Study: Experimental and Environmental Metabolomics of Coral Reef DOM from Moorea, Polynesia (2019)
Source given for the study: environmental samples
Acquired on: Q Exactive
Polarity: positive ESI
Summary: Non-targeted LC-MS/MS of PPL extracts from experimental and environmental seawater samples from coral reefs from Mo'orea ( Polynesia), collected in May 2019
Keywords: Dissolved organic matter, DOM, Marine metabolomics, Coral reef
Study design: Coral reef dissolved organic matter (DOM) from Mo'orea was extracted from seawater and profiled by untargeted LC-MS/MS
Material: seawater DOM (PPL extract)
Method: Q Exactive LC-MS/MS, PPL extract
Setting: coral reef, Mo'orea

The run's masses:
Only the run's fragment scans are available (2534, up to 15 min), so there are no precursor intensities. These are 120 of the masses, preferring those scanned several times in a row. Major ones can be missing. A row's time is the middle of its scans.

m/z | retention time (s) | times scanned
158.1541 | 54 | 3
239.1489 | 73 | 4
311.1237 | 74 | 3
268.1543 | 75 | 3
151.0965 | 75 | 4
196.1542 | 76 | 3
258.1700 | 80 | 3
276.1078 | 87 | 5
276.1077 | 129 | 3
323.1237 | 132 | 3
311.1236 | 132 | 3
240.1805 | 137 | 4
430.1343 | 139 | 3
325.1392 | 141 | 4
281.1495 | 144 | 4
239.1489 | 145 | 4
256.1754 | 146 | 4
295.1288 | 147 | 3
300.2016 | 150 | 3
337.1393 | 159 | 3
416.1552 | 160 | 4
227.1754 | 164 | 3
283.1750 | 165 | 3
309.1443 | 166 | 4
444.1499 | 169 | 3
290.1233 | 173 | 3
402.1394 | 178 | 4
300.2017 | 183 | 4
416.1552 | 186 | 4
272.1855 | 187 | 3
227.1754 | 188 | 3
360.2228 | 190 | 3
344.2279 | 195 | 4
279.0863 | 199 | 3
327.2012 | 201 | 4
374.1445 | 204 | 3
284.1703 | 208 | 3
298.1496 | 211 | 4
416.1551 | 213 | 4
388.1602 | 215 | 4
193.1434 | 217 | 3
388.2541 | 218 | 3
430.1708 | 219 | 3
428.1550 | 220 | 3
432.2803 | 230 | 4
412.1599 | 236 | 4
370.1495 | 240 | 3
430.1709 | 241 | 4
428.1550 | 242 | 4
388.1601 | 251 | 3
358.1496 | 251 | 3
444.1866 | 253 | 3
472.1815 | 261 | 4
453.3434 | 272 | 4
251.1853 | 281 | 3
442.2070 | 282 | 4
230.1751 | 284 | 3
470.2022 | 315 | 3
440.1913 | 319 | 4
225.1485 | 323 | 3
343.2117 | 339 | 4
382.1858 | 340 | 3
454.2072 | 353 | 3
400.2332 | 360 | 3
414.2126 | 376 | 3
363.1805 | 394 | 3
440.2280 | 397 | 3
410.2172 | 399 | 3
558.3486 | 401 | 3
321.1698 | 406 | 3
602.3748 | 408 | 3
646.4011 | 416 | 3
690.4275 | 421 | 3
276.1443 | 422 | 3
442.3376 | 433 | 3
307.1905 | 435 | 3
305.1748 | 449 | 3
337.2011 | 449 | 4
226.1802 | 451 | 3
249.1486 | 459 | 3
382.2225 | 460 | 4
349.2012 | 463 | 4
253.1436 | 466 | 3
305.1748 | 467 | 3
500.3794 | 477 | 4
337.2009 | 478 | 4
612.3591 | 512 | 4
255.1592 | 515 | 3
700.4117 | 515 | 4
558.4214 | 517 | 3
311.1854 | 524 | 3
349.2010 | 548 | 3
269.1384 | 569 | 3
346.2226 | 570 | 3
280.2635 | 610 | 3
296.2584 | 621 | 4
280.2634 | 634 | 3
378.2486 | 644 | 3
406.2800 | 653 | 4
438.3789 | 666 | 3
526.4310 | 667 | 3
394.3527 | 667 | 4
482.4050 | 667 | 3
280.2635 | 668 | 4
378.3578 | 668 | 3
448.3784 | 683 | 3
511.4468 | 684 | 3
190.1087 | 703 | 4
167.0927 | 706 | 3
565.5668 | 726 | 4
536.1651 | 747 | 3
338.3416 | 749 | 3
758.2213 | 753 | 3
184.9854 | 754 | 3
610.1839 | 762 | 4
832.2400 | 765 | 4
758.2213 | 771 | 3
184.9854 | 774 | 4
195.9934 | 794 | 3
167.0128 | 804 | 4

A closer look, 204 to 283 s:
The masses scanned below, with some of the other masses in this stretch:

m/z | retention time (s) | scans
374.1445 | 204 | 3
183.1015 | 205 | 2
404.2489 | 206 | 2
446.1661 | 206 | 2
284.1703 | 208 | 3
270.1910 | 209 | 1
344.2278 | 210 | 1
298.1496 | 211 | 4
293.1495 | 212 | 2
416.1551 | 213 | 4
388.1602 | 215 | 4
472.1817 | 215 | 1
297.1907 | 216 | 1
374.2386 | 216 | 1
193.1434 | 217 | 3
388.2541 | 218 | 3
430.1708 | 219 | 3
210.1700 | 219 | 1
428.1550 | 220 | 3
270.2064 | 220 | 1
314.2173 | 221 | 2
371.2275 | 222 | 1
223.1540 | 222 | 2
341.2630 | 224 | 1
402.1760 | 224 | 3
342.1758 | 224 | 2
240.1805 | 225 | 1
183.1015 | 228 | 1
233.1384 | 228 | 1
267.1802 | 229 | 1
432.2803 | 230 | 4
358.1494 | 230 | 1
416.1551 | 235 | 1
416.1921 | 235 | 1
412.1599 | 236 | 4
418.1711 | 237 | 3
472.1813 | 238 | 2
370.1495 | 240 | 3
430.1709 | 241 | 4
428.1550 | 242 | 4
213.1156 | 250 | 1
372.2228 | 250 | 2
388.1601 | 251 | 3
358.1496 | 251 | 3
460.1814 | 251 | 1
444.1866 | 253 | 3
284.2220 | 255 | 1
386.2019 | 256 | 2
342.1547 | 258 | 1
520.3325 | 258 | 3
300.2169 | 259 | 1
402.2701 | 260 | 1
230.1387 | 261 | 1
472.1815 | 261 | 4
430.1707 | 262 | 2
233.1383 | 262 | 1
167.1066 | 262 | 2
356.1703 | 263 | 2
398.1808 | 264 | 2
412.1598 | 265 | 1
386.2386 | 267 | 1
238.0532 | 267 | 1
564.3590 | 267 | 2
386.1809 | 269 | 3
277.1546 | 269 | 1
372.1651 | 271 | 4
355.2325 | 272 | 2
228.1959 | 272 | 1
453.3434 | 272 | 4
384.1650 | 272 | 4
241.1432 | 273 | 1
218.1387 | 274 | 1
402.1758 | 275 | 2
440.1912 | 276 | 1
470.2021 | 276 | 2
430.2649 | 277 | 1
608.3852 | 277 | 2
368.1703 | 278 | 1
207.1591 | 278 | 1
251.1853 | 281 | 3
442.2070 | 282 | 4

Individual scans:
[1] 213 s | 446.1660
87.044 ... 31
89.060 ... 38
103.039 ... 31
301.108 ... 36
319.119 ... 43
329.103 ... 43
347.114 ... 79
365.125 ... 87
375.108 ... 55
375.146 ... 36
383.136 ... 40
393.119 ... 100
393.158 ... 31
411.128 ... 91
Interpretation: Ion C19H28NO11+, likely [M+NH4]+ of C19H24O11; structure open. Estimated probability 0.98.
Annotated peaks: 411.128 C19H23O10+ loss of H2O + NH3 | 393.119 C19H21O9+ loss of 2 H2O + NH3 | 375.108 C19H19O8+ | 329.103 C18H17O6+ | 319.119 C17H19O6+ | 301.108 C17H17O5+ | 103.039 C4H7O3+ | 89.060 C4H9O2+ | 87.044 C4H7O2+

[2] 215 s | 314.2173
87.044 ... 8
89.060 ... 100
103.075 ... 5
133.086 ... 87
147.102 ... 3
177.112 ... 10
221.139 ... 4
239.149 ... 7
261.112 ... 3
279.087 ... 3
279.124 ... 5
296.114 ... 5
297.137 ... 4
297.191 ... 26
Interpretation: Ion C13H32NO7+, likely [M+NH4]+ of C13H28O7; structure open. Estimated probability 1.00.
Annotated peaks: 297.191 C13H29O7+ loss of NH3 | 239.149 C10H23O6+ loss of C3H9NO | 221.139 C10H21O5+ | 133.086 C6H13O3+ | 103.075 C5H11O2+ | 89.060 C4H9O2+ | 87.044 C4H7O2+

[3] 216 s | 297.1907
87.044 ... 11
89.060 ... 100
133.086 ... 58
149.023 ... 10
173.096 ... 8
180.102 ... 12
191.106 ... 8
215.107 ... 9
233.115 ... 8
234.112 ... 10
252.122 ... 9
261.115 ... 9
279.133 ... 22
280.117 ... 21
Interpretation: Ion C13H29O7+, likely [M+H]+ of C13H28O7; structure open. Estimated probability 0.97.
Structure candidates for C13H28O7 [M+H]+, most likely first: hexaethylene glycol monomethyl ether, COCCOCCOCCOCCOCCOCCO: 14% | none of these: 86%
Annotated peaks: 133.086 C6H13O3+ | 89.060 C4H9O2+ | 87.044 C4H7O2+

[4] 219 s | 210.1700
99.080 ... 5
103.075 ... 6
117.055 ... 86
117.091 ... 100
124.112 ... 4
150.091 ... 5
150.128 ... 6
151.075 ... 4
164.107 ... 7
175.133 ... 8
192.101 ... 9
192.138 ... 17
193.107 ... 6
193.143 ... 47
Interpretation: Ion C9H24NO4+, likely [M+NH4]+ of C9H20O4; structure open. Estimated probability 0.94. Likely class: Organooxygen compounds.
Annotated peaks: 193.143 C9H21O4+ loss of NH3 | 175.133 C9H19O3+ loss of H2O + NH3 | 117.091 C6H13O2+ | 103.075 C5H11O2+ | 99.080 C6H11O+

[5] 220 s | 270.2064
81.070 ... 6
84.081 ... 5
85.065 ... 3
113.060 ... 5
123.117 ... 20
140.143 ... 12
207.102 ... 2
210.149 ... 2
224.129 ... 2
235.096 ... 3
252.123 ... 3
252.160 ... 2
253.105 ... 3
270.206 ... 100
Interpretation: Ion C15H28NO3+, likely [M+H]+ of C15H27NO3; structure open. Estimated probability 0.85.
Structure candidates for C15H27NO3 [M+H]+, most likely first: CC(=O)CCCC(=O)OC1CC(C)(C)NC(C)(C)C1 (in silico): 16% | none of these: 84%
Annotated peaks: 270.206 precursor | 210.149 C12H20NO2+ loss of C3H8O | 140.143 C9H18N+ | 123.117 C9H15+ | 113.060 C6H9O2+ | 85.065 C5H9O+ | 84.081 C5H10N+ | 81.070 C6H9+

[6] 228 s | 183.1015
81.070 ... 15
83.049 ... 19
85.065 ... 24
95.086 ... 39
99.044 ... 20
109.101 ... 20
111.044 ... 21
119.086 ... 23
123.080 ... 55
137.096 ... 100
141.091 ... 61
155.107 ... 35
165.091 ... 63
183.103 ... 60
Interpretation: Composition C10H15O3+; not identified further. Estimated probability 1.00.
Annotated peaks: 183.103 precursor | 165.091 C10H13O2+ loss of H2O | 155.107 C9H15O2+ loss of CO | 141.091 C8H13O2+ loss of C2H2O | 137.096 C9H13O+ loss of CH2O2 | 123.080 C8H11O+ loss of C2H4O2 | 119.086 C9H11+ loss of CH2O2 + H2O | 111.044 C6H7O2+ loss of C4H8O | 109.101 C8H13+ loss of C2H2O3 | 99.044 C5H7O2+ loss of C5H8O | 95.086 C7H11+ loss of C3H4O3 | 85.065 C5H9O+ loss of C5H6O2 | 83.049 C5H7O+ | 81.070 C6H9+

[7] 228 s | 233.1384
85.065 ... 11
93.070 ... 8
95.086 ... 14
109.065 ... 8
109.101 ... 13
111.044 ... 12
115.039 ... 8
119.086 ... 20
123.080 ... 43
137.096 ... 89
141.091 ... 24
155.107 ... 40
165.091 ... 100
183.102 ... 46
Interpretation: Ion C11H21O5+, likely [M+H]+ of C11H20O5; structure open. Estimated probability 0.95.
Annotated peaks: 183.102 C10H15O3+ | 165.091 C10H13O2+ | 155.107 C9H15O2+ loss of C2H6O3 | 141.091 C8H13O2+ loss of C3H8O3 | 137.096 C9H13O+ | 123.080 C8H11O+ | 119.086 C9H11+ | 115.039 C5H7O3+ | 111.044 C6H7O2+ | 109.101 C8H13+ | 109.065 C7H9O+ | 95.086 C7H11+ | 93.070 C7H9+ | 85.065 C5H9O+

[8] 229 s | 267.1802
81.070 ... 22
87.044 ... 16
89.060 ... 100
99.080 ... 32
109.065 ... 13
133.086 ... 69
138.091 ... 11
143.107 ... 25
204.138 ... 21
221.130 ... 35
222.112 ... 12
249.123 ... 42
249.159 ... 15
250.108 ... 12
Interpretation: Ion C12H27O6+, likely [M+H]+ of C12H26O6; structure open. Estimated probability 0.90.
Annotated peaks: 143.107 C8H15O2+ | 133.086 C6H13O3+ | 109.065 C7H9O+ | 99.080 C6H11O+ | 89.060 C4H9O2+ | 87.044 C4H7O2+ | 81.070 C6H9+

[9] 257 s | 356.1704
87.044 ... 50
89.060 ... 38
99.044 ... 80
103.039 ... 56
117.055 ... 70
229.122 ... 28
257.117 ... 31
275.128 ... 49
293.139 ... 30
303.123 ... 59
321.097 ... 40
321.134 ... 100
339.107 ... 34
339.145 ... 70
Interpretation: Composition C17H26NO7+; not identified further. Estimated probability 1.00.
Annotated peaks: 339.145 C17H23O7+ loss of NH3 | 321.134 C17H21O6+ loss of H2O + NH3 | 303.123 C17H19O5+ loss of 2 H2O + NH3 | 293.139 C16H21O5+ loss of CH5NO2 | 275.128 C16H19O4+ | 257.117 C16H17O3+ | 229.122 C15H17O2+ | 117.055 C5H9O3+ | 103.039 C4H7O3+ | 99.044 C5H7O2+ | 89.060 C4H9O2+ | 87.044 C4H7O2+

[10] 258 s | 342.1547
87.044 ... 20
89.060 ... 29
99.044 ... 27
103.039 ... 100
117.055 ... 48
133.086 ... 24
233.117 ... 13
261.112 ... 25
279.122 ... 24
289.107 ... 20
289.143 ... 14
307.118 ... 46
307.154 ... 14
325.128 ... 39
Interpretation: Composition C16H24NO7+; not identified further. Estimated probability 1.00.
Annotated peaks: 325.128 C16H21O7+ loss of NH3 | 307.118 C16H19O6+ loss of H2O + NH3 | 289.107 C16H17O5+ loss of 2 H2O + NH3 | 279.122 C15H19O5+ loss of CH5NO2 | 261.112 C15H17O4+ | 233.117 C14H17O3+ | 133.086 C6H13O3+ | 117.055 C5H9O3+ | 103.039 C4H7O3+ | 99.044 C5H7O2+ | 89.060 C4H9O2+ | 87.044 C4H7O2+

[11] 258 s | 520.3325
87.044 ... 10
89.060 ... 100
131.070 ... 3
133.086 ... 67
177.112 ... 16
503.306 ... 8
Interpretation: Level 2: undecaethylene glycol | C22H46O12 | [M+NH4]+ | OCCOCCOCCOCCOCCOCCOCCOCCOCCOCCOCCO. (Organic oxygen compounds / Organooxygen compounds).
Annotated peaks: 503.306 C22H47O12+ loss of NH3 | 177.112 C8H17O4+ | 133.086 C6H13O3+ | 131.070 C6H11O3+ | 89.060 C4H9O2+ | 87.044 C4H7O2+

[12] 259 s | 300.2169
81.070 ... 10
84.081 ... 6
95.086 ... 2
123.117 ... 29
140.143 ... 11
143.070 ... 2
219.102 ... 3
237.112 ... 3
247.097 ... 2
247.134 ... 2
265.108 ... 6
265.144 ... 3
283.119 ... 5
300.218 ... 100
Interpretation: Ion C16H30NO4+, likely [M+H]+ of C16H29NO4; structure open. Estimated probability 0.97.
Annotated peaks: 300.218 precursor | 143.070 C7H11O3+ | 140.143 C9H18N+ | 123.117 C9H15+ | 95.086 C7H11+ | 84.081 C5H10N+ | 81.070 C6H9+

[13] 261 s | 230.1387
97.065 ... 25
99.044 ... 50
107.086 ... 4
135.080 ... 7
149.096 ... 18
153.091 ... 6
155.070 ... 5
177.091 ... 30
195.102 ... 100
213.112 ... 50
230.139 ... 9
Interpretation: Composition C11H20NO4+; not identified further. Estimated probability 1.00. Likely class: Lactones.
Annotated peaks: 230.139 precursor | 213.112 C11H17O4+ loss of NH3 | 195.102 C11H15O3+ loss of H2O + NH3 | 177.091 C11H13O2+ loss of 2 H2O + NH3 | 155.070 C8H11O3+ loss of C3H9NO | 153.091 C9H13O2+ loss of C2H7NO2 | 149.096 C10H13O+ | 135.080 C9H11O+ | 107.086 C8H11+ | 99.044 C5H7O2+ | 97.065 C6H9O+

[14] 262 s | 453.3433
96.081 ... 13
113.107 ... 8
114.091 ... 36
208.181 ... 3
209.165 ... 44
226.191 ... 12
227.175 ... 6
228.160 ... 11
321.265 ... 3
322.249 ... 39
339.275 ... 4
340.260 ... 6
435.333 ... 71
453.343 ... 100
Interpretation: Composition C24H45N4O4+; not identified further. Estimated probability 0.99. Likely class: Lactams.
Annotated peaks: 453.343 precursor | 435.333 C24H43N4O3+ loss of H2O | 340.260 C18H34N3O3+ | 339.275 C18H35N4O2+ | 322.249 C18H32N3O2+ | 228.160 C12H22NO3+ | 227.175 C12H23N2O2+ | 226.191 C12H24N3O+ | 209.165 C12H21N2O+ | 114.091 C6H12NO+ | 113.107 C6H13N2+ | 96.081 C6H10N+

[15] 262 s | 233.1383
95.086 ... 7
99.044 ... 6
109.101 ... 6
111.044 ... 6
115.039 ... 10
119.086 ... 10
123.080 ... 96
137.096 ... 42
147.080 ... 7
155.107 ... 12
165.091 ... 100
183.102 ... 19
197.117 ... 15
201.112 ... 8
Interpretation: Ion C11H21O5+, likely [M+H]+ of C11H20O5; structure open. Estimated probability 0.95.
Annotated peaks: 201.112 C10H17O4+ loss of CH4O | 197.117 C11H17O3+ loss of 2 H2O | 183.102 C10H15O3+ | 165.091 C10H13O2+ | 155.107 C9H15O2+ loss of C2H6O3 | 147.080 C10H11O+ | 137.096 C9H13O+ | 123.080 C8H11O+ | 119.086 C9H11+ | 115.039 C5H7O3+ | 111.044 C6H7O2+ | 109.101 C8H13+ | 99.044 C5H7O2+ | 95.086 C7H11+

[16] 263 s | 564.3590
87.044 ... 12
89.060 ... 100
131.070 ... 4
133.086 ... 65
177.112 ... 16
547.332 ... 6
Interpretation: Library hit: dodecaethylene glycol; C24H50O13; [M+NH4]+; OCCOCCOCCOCCOCCOCCOCCOCCOCCOCCOCCOCCO. (Organooxygen compounds).
Annotated peaks: 547.332 C24H51O13+ loss of NH3 | 177.112 C8H17O4+ | 133.086 C6H13O3+ | 131.070 C6H11O3+ | 89.060 C4H9O2+ | 87.044 C4H7O2+

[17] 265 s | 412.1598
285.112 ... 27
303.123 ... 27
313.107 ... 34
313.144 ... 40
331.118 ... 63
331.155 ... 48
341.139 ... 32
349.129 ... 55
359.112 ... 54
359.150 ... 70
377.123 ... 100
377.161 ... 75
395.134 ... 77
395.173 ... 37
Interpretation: Ion C19H26NO9+, likely [M+NH4]+ of C19H22O9; structure open. Estimated probability 0.92.
Annotated peaks: 395.134 C19H23O9+ loss of NH3 | 377.123 C19H21O8+ loss of H2O + NH3 | 359.112 C19H19O7+ loss of 2 H2O + NH3 | 349.129 C18H21O7+ loss of CH5NO2 | 331.118 C18H19O6+ | 313.107 C18H17O5+ | 303.123 C17H19O5+ | 285.112 C17H17O4+

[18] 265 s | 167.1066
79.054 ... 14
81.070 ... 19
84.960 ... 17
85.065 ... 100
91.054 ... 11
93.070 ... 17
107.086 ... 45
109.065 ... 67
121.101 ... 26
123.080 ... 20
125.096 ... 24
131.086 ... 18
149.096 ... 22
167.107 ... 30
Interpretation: Composition C10H15O2+; not identified further. Estimated probability 1.00.
Annotated peaks: 167.107 precursor | 149.096 C10H13O+ loss of H2O | 131.086 C10H11+ loss of 2 H2O | 125.096 C8H13O+ loss of C2H2O | 123.080 C8H11O+ loss of C2H4O | 121.101 C9H13+ loss of CH2O2 | 109.065 C7H9O+ loss of C3H6O | 107.086 C8H11+ loss of C2H4O2 | 93.070 C7H9+ loss of C3H6O2 | 91.054 C7H7+ loss of C3H8O2 | 85.065 C5H9O+ loss of C5H6O | 81.070 C6H9+ loss of C4H6O2 | 79.054 C6H7+ loss of C4H8O2

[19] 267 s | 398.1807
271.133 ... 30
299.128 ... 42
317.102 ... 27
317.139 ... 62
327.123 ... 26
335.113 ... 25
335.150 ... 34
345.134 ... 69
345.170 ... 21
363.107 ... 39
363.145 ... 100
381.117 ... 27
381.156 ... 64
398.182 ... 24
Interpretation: Composition C19H28NO8+; not identified further. Estimated probability 1.00.
Annotated peaks: 398.182 precursor | 381.156 C19H25O8+ loss of NH3 | 363.145 C19H23O7+ loss of H2O + NH3 | 345.134 C19H21O6+ loss of 2 H2O + NH3 | 335.150 C18H23O6+ loss of CH5NO2 | 335.113 C17H19O7+ | 327.123 C19H19O5+ | 317.139 C18H21O5+ | 317.102 C17H17O6+ | 299.128 C18H19O4+ | 271.133 C17H19O3+

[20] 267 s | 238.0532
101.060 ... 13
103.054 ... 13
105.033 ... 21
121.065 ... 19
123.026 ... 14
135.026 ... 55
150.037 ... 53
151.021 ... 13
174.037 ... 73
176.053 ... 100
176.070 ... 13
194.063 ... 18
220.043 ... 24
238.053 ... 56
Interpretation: Ion C11H12NO3S+, likely [M+H]+ of C11H11NO3S; structure open. Estimated probability 0.80.
Annotated peaks: 238.053 precursor | 220.043 C11H10NO2S+ loss of H2O | 194.063 C10H12NOS+ loss of CO2 | 176.070 C10H10NO2+ loss of CH2OS | 176.053 C10H10NS+ loss of CH2O3 | 174.037 C10H8NS+ loss of CH2O2 + H2O | 151.021 C8H7OS+ loss of C3H5NO2 | 150.037 C8H8NS+ loss of C3H4O3 | 135.026 C8H7S+ | 123.026 C7H7S+ | 121.065 C8H9O+ | 105.033 C7H5O+ | 103.054 C8H7+ | 101.060 C5H9O2+

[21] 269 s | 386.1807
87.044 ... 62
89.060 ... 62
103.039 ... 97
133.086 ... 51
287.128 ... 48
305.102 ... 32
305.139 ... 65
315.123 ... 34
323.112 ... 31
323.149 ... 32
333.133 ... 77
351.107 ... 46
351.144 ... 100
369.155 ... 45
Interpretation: Ion C18H28NO8+, likely [M+NH4]+ of C18H24O8; structure open. Estimated probability 0.97.
Annotated peaks: 369.155 C18H25O8+ loss of NH3 | 351.144 C18H23O7+ loss of H2O + NH3 | 333.133 C18H21O6+ loss of 2 H2O + NH3 | 323.149 C17H23O6+ loss of CH5NO2 | 323.112 C16H19O7+ | 315.123 C18H19O5+ | 305.139 C17H21O5+ | 305.102 C16H17O6+ | 287.128 C17H19O4+ | 133.086 C6H13O3+ | 103.039 C4H7O3+ | 89.060 C4H9O2+ | 87.044 C4H7O2+

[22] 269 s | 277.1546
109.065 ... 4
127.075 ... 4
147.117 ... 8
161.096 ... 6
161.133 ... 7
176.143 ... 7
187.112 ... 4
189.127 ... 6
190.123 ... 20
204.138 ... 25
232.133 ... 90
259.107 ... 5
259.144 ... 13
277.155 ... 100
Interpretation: Ion C15H21N2O3+, likely [M+H]+ of C15H20N2O3; structure open. Estimated probability 0.88.
Annotated peaks: 277.155 precursor | 259.144 C15H19N2O2+ loss of H2O | 232.133 C14H18NO2+ loss of CH3NO | 204.138 C13H18NO+ loss of C2H3NO2 | 190.123 C12H16NO+ loss of C3H5NO2 | 189.127 C13H17O+ loss of C2H4N2O2 | 187.112 C13H15O+ loss of C2H6N2O2 | 176.143 C12H18N+ | 161.133 C12H17+ | 161.096 C11H13O+ | 147.117 C11H15+ | 127.075 C7H11O2+ | 109.065 C7H9O+

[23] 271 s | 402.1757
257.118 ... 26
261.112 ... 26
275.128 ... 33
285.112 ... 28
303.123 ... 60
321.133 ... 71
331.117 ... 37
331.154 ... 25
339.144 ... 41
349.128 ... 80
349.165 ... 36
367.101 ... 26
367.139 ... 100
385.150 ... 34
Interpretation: Ion C18H28NO9+, likely [M+NH4]+ of C18H24O9; structure open. Estimated probability 0.99.
Annotated peaks: 385.150 C18H25O9+ loss of NH3 | 367.139 C18H23O8+ loss of H2O + NH3 | 349.128 C18H21O7+ loss of 2 H2O + NH3 | 339.144 C17H23O7+ loss of CH5NO2 | 331.117 C18H19O6+ | 321.133 C17H21O6+ | 303.123 C17H19O5+ | 285.112 C17H17O4+ | 275.128 C16H19O4+ | 261.112 C15H17O4+ | 257.118 C16H17O3+

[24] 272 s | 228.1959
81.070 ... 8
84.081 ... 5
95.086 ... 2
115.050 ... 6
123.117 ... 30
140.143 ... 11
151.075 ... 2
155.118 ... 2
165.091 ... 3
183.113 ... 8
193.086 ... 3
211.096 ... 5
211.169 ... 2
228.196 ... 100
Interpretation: Composition C13H26NO2+; not identified further. Estimated probability 1.00.
Annotated peaks: 228.196 precursor | 211.169 C13H23O2+ loss of NH3 | 140.143 C9H18N+ loss of C4H8O2 | 123.117 C9H15+ | 95.086 C7H11+ | 84.081 C5H10N+ | 81.070 C6H9+

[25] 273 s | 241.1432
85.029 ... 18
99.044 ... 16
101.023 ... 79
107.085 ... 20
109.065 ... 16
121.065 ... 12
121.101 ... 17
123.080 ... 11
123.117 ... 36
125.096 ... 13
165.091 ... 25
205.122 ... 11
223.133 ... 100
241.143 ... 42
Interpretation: Ion C13H21O4+, likely [M+H]+ of C13H20O4; structure open. Estimated probability 0.95.
Annotated peaks: 241.143 precursor | 223.133 C13H19O3+ loss of H2O | 205.122 C13H17O2+ loss of 2 H2O | 165.091 C10H13O2+ loss of C3H8O2 | 125.096 C8H13O+ | 123.117 C9H15+ | 123.080 C8H11O+ | 121.101 C9H13+ | 121.065 C8H9O+ | 109.065 C7H9O+ | 107.085 C8H11+ | 101.023 C4H5O3+ | 99.044 C5H7O2+ | 85.029 C4H5O2+

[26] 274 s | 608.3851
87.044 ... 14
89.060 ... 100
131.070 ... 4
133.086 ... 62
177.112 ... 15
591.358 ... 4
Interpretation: Tentative: HO-PEG13-OH (C26H54O14, [M+NH4]+), C(COCCOCCOCCOCCOCCOCCO)OCCOCCOCCOCCOCCOCCO, or a close isomer.
Annotated peaks: 177.112 C8H17O4+ | 133.086 C6H13O3+ | 89.060 C4H9O2+ | 87.044 C4H7O2+

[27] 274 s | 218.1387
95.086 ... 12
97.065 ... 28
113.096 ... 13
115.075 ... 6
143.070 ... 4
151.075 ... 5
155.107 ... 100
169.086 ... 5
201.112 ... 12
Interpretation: Composition C10H20NO4+; not identified further. Estimated probability 1.00.
Annotated peaks: 201.112 C10H17O4+ loss of NH3 | 169.086 C9H13O3+ | 155.107 C9H15O2+ loss of CH5NO2 | 151.075 C9H11O2+ | 115.075 C6H11O2+ | 113.096 C7H13O+ | 97.065 C6H9O+ | 95.086 C7H11+

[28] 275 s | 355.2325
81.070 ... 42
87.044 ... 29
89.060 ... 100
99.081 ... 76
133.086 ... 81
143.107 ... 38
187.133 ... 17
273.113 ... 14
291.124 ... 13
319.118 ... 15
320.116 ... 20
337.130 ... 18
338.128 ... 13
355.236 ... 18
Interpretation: Ion C16H35O8+, likely [M+H]+ of C16H34O8; structure open. Estimated probability 0.96.
Annotated peaks: 355.236 precursor | 187.133 C10H19O3+ | 143.107 C8H15O2+ | 133.086 C6H13O3+ | 99.081 C6H11O+ | 89.060 C4H9O2+ | 87.044 C4H7O2+ | 81.070 C6H9+

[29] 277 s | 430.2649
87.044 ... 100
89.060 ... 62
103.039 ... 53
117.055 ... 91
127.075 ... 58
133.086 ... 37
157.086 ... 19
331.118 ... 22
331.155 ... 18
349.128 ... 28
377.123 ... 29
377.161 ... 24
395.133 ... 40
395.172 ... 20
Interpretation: Ion C18H40NO10+, likely [M+NH4]+ of C18H36O10; structure open. Estimated probability 0.97.
Annotated peaks: 157.086 C8H13O3+ | 133.086 C6H13O3+ | 127.075 C7H11O2+ | 117.055 C5H9O3+ | 103.039 C4H7O3+ | 89.060 C4H9O2+ | 87.044 C4H7O2+

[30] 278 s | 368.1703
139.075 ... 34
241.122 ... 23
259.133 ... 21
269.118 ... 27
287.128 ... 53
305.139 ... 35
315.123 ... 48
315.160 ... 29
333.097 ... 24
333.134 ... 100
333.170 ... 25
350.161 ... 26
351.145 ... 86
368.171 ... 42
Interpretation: Composition C18H26NO7+; not identified further. Estimated probability 1.00.
Annotated peaks: 368.171 precursor | 351.145 C18H23O7+ loss of NH3 | 350.161 C18H24NO6+ loss of H2O | 333.134 C18H21O6+ loss of H2O + NH3 | 315.123 C18H19O5+ loss of 2 H2O + NH3 | 305.139 C17H21O5+ loss of CH5NO2 | 287.128 C17H19O4+ | 269.118 C17H17O3+ | 259.133 C16H19O3+ | 241.122 C16H17O2+ | 139.075 C8H11O2+

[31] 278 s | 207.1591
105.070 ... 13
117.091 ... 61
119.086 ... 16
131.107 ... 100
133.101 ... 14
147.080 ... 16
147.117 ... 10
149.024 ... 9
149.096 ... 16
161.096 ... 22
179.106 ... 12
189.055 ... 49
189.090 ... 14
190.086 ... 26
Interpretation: Ion C10H23O4+, likely [M+H]+ of C10H22O4; structure open. Estimated probability 0.96. Likely class: Organooxygen compounds.
Annotated peaks: 131.107 C7H15O2+ loss of C3H8O2 | 119.086 C9H11+ | 117.091 C6H13O2+ loss of C4H10O2 | 105.070 C8H9+

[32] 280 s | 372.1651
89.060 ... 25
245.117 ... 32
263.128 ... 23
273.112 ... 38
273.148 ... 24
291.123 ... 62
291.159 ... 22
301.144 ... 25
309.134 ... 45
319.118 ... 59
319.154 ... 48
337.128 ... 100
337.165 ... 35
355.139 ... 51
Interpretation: Ion C17H26NO8+, likely [M+NH4]+ of C17H22O8; structure open. Estimated probability 0.97.
Annotated peaks: 355.139 C17H23O8+ loss of NH3 | 337.128 C17H21O7+ loss of H2O + NH3 | 319.118 C17H19O6+ loss of 2 H2O + NH3 | 309.134 C16H21O6+ loss of CH5NO2 | 291.123 C16H19O5+ | 273.112 C16H17O4+ | 263.128 C15H19O4+ | 245.117 C15H17O3+ | 89.060 C4H9O2+

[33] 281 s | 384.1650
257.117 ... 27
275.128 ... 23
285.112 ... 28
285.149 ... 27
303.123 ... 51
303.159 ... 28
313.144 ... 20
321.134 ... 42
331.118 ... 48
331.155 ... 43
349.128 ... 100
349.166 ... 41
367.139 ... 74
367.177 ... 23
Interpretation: Composition C18H26NO8+; not identified further. Estimated probability 1.00.
Annotated peaks: 367.139 C18H23O8+ loss of NH3 | 349.128 C18H21O7+ loss of H2O + NH3 | 331.118 C18H19O6+ loss of 2 H2O + NH3 | 321.134 C17H21O6+ loss of CH5NO2 | 303.123 C17H19O5+ | 285.112 C17H17O4+ | 275.128 C16H19O4+ | 257.117 C16H17O3+

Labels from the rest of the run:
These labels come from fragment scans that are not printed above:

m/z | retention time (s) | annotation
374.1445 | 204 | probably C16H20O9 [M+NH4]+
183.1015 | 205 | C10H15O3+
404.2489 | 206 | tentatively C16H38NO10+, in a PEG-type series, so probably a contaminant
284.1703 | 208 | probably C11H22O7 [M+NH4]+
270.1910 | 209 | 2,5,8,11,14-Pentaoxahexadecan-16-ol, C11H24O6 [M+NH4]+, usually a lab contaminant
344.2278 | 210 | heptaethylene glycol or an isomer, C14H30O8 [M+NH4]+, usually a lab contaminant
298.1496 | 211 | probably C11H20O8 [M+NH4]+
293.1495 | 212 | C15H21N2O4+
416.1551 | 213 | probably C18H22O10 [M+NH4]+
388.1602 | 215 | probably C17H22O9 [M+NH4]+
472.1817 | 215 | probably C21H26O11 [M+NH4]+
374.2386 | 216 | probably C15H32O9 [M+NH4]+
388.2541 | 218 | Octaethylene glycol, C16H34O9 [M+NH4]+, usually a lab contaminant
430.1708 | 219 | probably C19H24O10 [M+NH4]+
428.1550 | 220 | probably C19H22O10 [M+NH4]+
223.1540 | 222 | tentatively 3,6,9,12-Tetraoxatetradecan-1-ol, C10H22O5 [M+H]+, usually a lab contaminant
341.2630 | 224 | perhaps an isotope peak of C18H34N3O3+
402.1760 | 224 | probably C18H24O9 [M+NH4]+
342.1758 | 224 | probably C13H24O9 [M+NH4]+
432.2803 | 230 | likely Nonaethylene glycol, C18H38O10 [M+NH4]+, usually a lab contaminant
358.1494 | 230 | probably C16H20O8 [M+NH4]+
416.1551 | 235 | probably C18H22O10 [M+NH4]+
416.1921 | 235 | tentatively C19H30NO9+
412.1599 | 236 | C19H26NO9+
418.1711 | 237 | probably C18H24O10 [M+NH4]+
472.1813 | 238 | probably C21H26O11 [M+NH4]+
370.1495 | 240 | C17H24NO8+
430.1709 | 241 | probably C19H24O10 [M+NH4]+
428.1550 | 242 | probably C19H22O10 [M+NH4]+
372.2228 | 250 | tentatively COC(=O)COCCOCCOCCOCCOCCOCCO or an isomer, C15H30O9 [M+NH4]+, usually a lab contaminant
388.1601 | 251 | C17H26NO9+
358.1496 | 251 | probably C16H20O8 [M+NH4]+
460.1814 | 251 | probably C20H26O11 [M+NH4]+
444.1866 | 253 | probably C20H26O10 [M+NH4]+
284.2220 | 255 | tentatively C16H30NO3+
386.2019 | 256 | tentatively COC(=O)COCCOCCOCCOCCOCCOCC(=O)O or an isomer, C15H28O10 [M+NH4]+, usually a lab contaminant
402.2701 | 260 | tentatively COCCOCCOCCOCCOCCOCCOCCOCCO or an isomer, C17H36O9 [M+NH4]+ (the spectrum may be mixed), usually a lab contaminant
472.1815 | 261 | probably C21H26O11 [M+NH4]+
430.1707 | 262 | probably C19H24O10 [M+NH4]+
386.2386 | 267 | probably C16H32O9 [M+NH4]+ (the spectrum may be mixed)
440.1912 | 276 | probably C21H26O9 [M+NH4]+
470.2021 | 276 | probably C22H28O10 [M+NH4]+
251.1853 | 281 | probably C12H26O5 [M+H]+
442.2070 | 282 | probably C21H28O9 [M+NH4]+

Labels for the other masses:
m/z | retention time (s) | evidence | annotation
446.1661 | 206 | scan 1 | probably C19H24O11 [M+NH4]+
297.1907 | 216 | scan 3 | probably C13H28O7 [M+H]+
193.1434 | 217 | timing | probably [M+H]+ of the molecule that gives 210.1700 (C9H20O4)
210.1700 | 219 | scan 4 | probably C9H20O4 [M+NH4]+
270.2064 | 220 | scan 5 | probably C15H27NO3 [M+H]+
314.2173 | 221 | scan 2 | probably C13H28O7 [M+NH4]+, in a PEG-type series, so probably a contaminant
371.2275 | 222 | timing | probably [M+H]+ of the molecule that gives 388.2541 (Octaethylene glycol), usually a lab contaminant
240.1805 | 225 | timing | probably [M+NH4]+ of the molecule that gives 223.1540 (tentatively 3,6,9,12-Tetraoxatetradecan-1-ol), usually a lab contaminant
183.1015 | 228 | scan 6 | C10H15O3+
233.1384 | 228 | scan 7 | probably C11H20O5 [M+H]+
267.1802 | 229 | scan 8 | probably C12H26O6 [M+H]+
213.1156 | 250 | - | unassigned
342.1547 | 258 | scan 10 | C16H24NO7+
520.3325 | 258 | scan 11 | putatively undecaethylene glycol, C22H46O12 [M+NH4]+, usually a lab contaminant
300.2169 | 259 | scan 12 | probably C16H29NO4 [M+H]+
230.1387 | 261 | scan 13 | C11H20NO4+
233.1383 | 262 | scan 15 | probably C11H20O5 [M+H]+
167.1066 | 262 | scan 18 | C10H15O2+
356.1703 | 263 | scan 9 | C17H26NO7+
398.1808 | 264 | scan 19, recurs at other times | C19H28NO8+ (perhaps background, or a peak's tail)
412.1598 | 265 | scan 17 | probably C19H22O9 [M+NH4]+
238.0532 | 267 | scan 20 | probably C11H11NO3S [M+H]+
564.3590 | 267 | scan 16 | putatively dodecaethylene glycol, C24H50O13 [M+NH4]+, usually a lab contaminant
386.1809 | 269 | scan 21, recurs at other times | probably C18H24O8 [M+NH4]+ (perhaps background, or a peak's tail)
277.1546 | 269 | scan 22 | probably C15H20N2O3 [M+H]+
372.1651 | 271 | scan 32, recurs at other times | probably C17H22O8 [M+NH4]+ (perhaps background, or a peak's tail)
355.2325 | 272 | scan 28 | probably C16H34O8 [M+H]+
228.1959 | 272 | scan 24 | C13H26NO2+
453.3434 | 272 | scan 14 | C24H45N4O4+
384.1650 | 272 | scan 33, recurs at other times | C18H26NO8+ (perhaps background, or a peak's tail)
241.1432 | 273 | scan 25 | probably C13H20O4 [M+H]+
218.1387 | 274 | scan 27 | C10H20NO4+
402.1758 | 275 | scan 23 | probably C18H24O9 [M+NH4]+
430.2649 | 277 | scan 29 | probably C18H36O10 [M+NH4]+
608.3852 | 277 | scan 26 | tentatively HO-PEG13-OH or an isomer, C26H54O14 [M+NH4]+, usually a lab contaminant
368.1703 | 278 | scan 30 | C18H26NO7+
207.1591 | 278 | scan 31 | probably C10H22O4 [M+H]+

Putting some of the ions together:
- At 218 s, 2 masses probably come from one molecule, Octaethylene glycol (C16H34O9), usually a lab contaminant: 388.2541 [M+NH4]+ and 371.2275 [M+H]+.
- At 219 s, 2 masses probably come from one molecule, C9H20O4: 210.1700 [M+NH4]+ and 193.1434 [M+H]+.
- At 222 s, 2 masses probably come from one molecule, tentatively 3,6,9,12-Tetraoxatetradecan-1-ol (C10H22O5), usually a lab contaminant: 223.1540 [M+H]+ and 240.1805 [M+NH4]+.